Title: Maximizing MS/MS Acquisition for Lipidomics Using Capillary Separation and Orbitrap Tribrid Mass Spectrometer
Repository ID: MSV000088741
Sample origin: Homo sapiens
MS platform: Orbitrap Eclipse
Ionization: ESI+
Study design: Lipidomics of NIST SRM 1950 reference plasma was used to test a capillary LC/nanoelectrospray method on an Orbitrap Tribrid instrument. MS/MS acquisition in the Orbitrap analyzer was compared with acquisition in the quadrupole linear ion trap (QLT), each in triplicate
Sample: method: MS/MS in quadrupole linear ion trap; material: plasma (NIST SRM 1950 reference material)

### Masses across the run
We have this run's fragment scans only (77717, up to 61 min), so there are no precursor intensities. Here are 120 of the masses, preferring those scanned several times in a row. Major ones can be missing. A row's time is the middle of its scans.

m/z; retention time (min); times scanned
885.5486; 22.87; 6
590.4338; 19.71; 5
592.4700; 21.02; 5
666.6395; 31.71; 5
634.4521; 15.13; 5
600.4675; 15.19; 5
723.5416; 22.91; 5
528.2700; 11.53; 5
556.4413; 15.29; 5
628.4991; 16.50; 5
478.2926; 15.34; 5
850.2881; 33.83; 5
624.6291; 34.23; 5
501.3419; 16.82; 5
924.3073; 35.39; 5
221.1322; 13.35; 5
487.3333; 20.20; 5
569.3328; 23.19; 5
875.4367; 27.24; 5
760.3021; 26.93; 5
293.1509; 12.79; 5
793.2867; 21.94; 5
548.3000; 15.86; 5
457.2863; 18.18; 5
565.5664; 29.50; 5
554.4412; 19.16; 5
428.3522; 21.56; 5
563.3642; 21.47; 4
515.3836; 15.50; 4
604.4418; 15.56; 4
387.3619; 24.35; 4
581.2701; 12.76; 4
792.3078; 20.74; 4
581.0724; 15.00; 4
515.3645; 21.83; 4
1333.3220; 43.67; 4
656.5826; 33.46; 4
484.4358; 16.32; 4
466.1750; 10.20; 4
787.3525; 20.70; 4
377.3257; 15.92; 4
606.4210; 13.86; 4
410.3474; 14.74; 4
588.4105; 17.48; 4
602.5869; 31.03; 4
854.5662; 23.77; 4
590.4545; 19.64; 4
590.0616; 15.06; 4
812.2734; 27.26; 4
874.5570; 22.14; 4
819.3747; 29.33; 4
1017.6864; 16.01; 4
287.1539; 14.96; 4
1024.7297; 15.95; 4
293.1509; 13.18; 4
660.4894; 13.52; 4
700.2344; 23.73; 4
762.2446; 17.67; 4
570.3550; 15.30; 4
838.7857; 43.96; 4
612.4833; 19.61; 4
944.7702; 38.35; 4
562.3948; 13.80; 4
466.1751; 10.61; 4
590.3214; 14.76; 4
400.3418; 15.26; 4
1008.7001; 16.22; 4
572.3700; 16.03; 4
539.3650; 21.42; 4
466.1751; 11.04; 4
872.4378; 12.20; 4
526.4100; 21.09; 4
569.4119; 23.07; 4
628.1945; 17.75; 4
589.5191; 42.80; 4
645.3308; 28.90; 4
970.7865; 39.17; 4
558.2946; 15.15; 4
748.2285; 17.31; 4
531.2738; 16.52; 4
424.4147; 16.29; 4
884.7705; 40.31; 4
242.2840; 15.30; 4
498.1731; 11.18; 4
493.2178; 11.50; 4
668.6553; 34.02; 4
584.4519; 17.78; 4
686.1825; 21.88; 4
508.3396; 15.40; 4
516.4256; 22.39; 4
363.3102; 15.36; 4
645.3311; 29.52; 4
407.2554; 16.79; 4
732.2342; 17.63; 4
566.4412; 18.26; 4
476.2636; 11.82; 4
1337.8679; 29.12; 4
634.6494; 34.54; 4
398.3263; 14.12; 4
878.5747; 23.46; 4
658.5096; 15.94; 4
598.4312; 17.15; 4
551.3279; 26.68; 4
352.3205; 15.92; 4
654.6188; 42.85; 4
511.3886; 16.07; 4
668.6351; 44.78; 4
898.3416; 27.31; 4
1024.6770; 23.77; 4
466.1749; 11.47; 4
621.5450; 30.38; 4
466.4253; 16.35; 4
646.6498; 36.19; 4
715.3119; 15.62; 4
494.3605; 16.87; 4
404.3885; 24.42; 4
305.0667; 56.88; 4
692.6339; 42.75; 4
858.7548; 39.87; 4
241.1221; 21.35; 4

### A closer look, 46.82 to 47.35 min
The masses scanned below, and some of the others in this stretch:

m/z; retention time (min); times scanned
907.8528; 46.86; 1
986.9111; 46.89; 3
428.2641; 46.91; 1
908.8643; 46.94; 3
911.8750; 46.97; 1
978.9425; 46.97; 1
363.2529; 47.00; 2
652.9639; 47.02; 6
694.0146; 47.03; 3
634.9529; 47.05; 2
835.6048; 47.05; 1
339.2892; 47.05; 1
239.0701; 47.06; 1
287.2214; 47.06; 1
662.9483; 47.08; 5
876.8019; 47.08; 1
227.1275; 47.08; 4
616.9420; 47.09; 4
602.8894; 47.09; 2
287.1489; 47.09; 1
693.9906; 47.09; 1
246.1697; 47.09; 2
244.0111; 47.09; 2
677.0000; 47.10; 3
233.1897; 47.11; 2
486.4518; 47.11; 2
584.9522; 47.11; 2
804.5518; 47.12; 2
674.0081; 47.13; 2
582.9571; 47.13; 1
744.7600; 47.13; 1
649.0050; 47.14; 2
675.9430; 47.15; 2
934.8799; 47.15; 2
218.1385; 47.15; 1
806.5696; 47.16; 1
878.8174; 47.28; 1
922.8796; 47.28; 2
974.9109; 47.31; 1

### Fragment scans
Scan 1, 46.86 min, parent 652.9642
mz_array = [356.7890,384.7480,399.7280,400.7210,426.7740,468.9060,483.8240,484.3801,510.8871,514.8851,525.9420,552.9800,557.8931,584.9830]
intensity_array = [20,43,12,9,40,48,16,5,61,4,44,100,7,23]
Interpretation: Likely inorganic or metal-containing ion. Estimated probability 0.65.

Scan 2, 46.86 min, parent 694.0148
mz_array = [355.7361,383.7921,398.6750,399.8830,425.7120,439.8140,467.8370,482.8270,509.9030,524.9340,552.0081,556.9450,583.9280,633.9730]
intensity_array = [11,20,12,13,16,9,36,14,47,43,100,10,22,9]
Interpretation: Likely inorganic or metal-containing ion. Estimated probability 0.65.

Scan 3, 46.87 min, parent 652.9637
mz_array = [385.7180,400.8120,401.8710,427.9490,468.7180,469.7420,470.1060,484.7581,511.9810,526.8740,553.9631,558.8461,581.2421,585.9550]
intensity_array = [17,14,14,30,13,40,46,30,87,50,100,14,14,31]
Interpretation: Likely inorganic or metal-containing ion. Estimated probability 0.65.

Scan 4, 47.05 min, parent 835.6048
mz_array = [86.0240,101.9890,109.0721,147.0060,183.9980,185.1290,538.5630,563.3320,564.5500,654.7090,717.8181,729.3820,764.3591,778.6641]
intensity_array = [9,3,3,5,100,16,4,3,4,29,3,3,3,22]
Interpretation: Tentative composition C48H85NO8P+. What was isolated is the M+1 isotope of that ion.

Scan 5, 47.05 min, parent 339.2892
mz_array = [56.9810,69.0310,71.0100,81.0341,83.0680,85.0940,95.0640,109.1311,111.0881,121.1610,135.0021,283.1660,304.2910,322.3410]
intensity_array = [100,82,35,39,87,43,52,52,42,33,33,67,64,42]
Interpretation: Unassigned.

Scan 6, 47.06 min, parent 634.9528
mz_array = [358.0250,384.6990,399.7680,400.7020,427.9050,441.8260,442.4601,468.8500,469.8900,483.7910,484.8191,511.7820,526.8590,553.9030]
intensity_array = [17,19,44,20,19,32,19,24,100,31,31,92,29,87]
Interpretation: Likely inorganic or metal-containing ion. Estimated probability 0.65.

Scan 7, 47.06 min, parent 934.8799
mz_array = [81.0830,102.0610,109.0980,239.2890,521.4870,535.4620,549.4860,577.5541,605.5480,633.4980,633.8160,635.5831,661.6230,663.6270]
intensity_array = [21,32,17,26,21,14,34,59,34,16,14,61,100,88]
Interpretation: Composition C59H116NO6+; not identified further.

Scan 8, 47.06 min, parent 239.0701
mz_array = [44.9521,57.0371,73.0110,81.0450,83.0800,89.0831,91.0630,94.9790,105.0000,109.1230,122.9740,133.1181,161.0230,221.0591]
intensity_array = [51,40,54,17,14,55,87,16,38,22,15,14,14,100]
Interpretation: Precursor loses H2O to 221.0591, C6H6 to 161.0230. Ranked ion formulas (unconfirmed): C7H15N2O5S+, score 0.45.

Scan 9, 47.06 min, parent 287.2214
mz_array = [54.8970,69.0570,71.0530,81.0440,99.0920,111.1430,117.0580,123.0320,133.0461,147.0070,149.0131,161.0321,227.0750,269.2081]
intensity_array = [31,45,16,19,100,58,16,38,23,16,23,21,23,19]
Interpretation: Not annotated.

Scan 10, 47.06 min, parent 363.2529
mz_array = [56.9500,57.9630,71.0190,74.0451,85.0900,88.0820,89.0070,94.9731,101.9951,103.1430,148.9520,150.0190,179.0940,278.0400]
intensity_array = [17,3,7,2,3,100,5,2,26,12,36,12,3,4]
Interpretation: Composition C22H35O4+; not identified further. A better scan would help confirm this. Much of the strong signal is not assigned to this ion.

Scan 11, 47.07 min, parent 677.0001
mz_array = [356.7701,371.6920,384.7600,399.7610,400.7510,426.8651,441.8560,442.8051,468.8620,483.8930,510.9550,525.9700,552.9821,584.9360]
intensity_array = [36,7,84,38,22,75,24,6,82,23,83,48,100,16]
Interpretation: Likely inorganic or metal-containing ion. Estimated probability 0.65.

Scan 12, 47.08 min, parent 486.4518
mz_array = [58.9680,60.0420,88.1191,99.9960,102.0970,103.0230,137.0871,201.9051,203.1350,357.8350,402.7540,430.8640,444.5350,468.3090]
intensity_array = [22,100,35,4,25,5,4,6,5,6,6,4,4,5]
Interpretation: Tentative composition C29H60NO4+. Much of the strong signal is not assigned to this ion.

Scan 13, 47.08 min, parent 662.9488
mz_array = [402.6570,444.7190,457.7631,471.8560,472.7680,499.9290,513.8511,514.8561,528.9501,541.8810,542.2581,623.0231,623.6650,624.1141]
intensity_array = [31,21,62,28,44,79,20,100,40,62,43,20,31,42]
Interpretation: Likely inorganic or metal-containing ion. Estimated probability 0.65.

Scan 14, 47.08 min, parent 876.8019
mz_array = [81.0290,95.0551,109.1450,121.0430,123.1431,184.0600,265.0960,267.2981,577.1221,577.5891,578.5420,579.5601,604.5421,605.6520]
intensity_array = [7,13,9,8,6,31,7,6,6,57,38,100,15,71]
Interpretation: Tentative composition C55H106NO6+.

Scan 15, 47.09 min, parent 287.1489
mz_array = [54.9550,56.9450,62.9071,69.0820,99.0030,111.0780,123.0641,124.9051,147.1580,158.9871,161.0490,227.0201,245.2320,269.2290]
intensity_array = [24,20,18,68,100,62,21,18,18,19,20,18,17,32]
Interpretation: Unassigned.

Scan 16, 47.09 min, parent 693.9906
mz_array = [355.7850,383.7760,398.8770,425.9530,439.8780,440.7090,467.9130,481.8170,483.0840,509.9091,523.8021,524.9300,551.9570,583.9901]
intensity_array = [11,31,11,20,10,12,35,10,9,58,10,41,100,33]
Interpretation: Likely inorganic or metal-containing ion. Estimated probability 0.65.

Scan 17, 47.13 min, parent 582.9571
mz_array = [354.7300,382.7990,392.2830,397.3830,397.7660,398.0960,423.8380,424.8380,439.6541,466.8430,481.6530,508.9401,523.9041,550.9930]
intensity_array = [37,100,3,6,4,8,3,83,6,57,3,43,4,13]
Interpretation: Likely inorganic or metal-containing ion. Estimated probability 0.65.

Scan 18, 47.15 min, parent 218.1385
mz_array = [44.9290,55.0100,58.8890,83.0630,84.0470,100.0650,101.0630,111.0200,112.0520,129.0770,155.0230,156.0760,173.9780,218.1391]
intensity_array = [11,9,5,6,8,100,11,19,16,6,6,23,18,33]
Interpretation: Tentative composition C10H20NO4+. Much of the strong signal is not assigned to this ion.

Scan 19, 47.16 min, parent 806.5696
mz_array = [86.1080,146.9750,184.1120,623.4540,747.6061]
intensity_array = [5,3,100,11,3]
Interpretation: Tentative composition C46H81NO8P+. Estimated probability 0.71.
Fragment ions:
- m/z 623.4540 C39H61NO5+•
- m/z 184.1120 C13H14N+

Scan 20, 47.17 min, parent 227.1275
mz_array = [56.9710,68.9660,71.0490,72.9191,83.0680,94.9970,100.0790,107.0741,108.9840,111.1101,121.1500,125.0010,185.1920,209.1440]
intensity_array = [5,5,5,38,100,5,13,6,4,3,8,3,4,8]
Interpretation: Tentative composition C12H19O4+. A better scan would help confirm this. Much of the strong signal is not assigned to this ion.

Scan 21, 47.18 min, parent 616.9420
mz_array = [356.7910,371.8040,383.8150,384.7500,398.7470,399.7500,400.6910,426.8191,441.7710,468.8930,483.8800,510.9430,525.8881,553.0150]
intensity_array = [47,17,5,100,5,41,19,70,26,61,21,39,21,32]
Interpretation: Likely inorganic or metal-containing ion. Estimated probability 0.65.

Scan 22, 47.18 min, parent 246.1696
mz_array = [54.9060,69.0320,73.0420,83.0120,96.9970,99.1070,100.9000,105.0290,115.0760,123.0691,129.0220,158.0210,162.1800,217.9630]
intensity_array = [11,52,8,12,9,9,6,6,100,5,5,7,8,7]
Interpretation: Tentative composition C12H24NO4+.

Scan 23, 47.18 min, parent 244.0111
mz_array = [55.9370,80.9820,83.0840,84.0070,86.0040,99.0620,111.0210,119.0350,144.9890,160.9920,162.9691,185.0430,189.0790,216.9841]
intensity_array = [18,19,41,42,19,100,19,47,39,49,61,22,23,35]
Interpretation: Not annotated.

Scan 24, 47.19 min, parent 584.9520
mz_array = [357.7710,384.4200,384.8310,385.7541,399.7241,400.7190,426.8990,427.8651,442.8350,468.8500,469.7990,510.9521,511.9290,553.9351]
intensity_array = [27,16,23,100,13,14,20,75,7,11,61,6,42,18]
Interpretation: Likely inorganic or metal-containing ion. Estimated probability 0.65.

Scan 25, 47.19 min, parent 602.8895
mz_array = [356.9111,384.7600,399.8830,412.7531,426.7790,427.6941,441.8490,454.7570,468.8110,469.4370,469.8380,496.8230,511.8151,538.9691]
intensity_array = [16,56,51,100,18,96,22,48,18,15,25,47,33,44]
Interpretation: Likely inorganic or metal-containing ion. Estimated probability 0.65.

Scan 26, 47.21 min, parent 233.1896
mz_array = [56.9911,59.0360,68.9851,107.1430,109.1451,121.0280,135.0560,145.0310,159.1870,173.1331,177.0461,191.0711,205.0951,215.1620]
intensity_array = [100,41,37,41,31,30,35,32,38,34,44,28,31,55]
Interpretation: Not annotated.

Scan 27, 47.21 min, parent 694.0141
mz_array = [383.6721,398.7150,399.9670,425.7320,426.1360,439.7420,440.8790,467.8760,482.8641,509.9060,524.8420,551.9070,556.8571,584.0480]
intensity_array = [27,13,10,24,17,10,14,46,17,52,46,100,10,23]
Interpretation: Likely inorganic or metal-containing ion. Estimated probability 0.65.

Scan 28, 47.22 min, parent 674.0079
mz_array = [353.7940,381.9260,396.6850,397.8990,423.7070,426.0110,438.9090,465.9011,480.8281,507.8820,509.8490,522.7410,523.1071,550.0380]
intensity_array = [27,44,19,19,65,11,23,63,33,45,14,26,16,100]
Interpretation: Likely inorganic or metal-containing ion. Estimated probability 0.65.

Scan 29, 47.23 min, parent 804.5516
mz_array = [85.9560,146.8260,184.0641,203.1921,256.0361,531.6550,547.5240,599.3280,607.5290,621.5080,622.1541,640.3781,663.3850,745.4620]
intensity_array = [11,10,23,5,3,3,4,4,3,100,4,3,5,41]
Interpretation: Tentative composition C44H80NNaO8P+. A better scan would help confirm this.

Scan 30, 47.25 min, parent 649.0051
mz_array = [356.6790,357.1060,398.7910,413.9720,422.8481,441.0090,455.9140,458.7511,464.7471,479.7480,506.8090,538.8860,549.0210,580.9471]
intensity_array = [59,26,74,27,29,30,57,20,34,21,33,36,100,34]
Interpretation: Likely inorganic or metal-containing ion. Estimated probability 0.65.

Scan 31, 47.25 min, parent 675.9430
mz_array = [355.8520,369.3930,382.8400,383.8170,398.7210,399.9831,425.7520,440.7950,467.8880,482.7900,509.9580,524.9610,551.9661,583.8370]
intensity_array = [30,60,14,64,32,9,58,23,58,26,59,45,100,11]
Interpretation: Likely inorganic or metal-containing ion. Estimated probability 0.65.

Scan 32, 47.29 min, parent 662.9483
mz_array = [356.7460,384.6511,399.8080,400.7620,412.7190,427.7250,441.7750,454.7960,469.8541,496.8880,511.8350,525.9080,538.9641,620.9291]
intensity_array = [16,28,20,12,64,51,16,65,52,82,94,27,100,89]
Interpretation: Likely inorganic or metal-containing ion. Estimated probability 0.65.

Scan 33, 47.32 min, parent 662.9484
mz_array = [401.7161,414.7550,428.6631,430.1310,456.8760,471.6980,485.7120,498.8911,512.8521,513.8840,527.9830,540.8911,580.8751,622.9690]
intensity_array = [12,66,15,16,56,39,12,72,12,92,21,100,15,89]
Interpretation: Likely inorganic or metal-containing ion. Estimated probability 0.65.

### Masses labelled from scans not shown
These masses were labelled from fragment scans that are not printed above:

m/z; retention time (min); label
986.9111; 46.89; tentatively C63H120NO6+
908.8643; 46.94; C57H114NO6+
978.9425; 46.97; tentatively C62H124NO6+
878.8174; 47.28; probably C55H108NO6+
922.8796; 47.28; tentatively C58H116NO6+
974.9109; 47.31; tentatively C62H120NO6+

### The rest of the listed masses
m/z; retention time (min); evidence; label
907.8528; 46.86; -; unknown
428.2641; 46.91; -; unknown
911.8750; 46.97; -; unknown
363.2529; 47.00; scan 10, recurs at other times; probably C22H35O4+ (the spectrum may be mixed) (perhaps background, or a peak's tail)
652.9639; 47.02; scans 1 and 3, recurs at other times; probably an inorganic or metal-containing ion (perhaps background, or a peak's tail)
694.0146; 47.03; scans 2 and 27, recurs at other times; probably an inorganic or metal-containing ion (perhaps background, or a peak's tail)
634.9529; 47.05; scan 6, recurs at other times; probably an inorganic or metal-containing ion (perhaps background, or a peak's tail)
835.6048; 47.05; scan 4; perhaps an isotope peak of C48H85NO8P+
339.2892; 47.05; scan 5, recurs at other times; unknown (perhaps background, or a peak's tail)
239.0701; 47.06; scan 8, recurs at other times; unknown (perhaps background, or a peak's tail)
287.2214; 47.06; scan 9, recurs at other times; unknown (perhaps background, or a peak's tail)
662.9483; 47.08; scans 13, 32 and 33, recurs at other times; probably an inorganic or metal-containing ion (perhaps background, or a peak's tail)
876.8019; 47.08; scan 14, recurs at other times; tentatively C55H106NO6+ (perhaps background, or a peak's tail)
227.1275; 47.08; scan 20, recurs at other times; tentatively C12H19O4+ (the spectrum may be mixed) (perhaps background, or a peak's tail)
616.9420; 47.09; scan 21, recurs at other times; probably an inorganic or metal-containing ion (perhaps background, or a peak's tail)
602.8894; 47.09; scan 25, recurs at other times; probably an inorganic or metal-containing ion (perhaps background, or a peak's tail)
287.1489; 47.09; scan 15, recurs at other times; unknown (perhaps background, or a peak's tail)
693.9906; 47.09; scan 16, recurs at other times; probably an inorganic or metal-containing ion (perhaps background, or a peak's tail)
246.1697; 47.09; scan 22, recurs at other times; tentatively C12H24NO4+ (perhaps background, or a peak's tail)
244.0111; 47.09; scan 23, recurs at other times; unknown (perhaps background, or a peak's tail)
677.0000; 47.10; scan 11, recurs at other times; probably an inorganic or metal-containing ion (perhaps background, or a peak's tail)
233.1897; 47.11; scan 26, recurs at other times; unknown (perhaps background, or a peak's tail)
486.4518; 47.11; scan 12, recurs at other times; tentatively C29H60NO4+ (the spectrum may be mixed) (perhaps background, or a peak's tail)
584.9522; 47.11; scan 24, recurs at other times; probably an inorganic or metal-containing ion (perhaps background, or a peak's tail)
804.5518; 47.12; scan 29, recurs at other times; tentatively C44H80NNaO8P+ (perhaps background, or a peak's tail)
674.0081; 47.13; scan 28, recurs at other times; probably an inorganic or metal-containing ion (perhaps background, or a peak's tail)
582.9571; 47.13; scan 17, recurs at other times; probably an inorganic or metal-containing ion (perhaps background, or a peak's tail)
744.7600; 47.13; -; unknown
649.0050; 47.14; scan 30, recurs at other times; probably an inorganic or metal-containing ion (perhaps background, or a peak's tail)
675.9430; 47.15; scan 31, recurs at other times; probably an inorganic or metal-containing ion (perhaps background, or a peak's tail)
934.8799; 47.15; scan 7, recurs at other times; probably C59H116NO6+ (perhaps background, or a peak's tail)
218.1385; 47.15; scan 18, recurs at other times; tentatively C10H20NO4+ (the spectrum may be mixed) (perhaps background, or a peak's tail)
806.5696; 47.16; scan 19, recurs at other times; tentatively C46H81NO8P+ (perhaps background, or a peak's tail)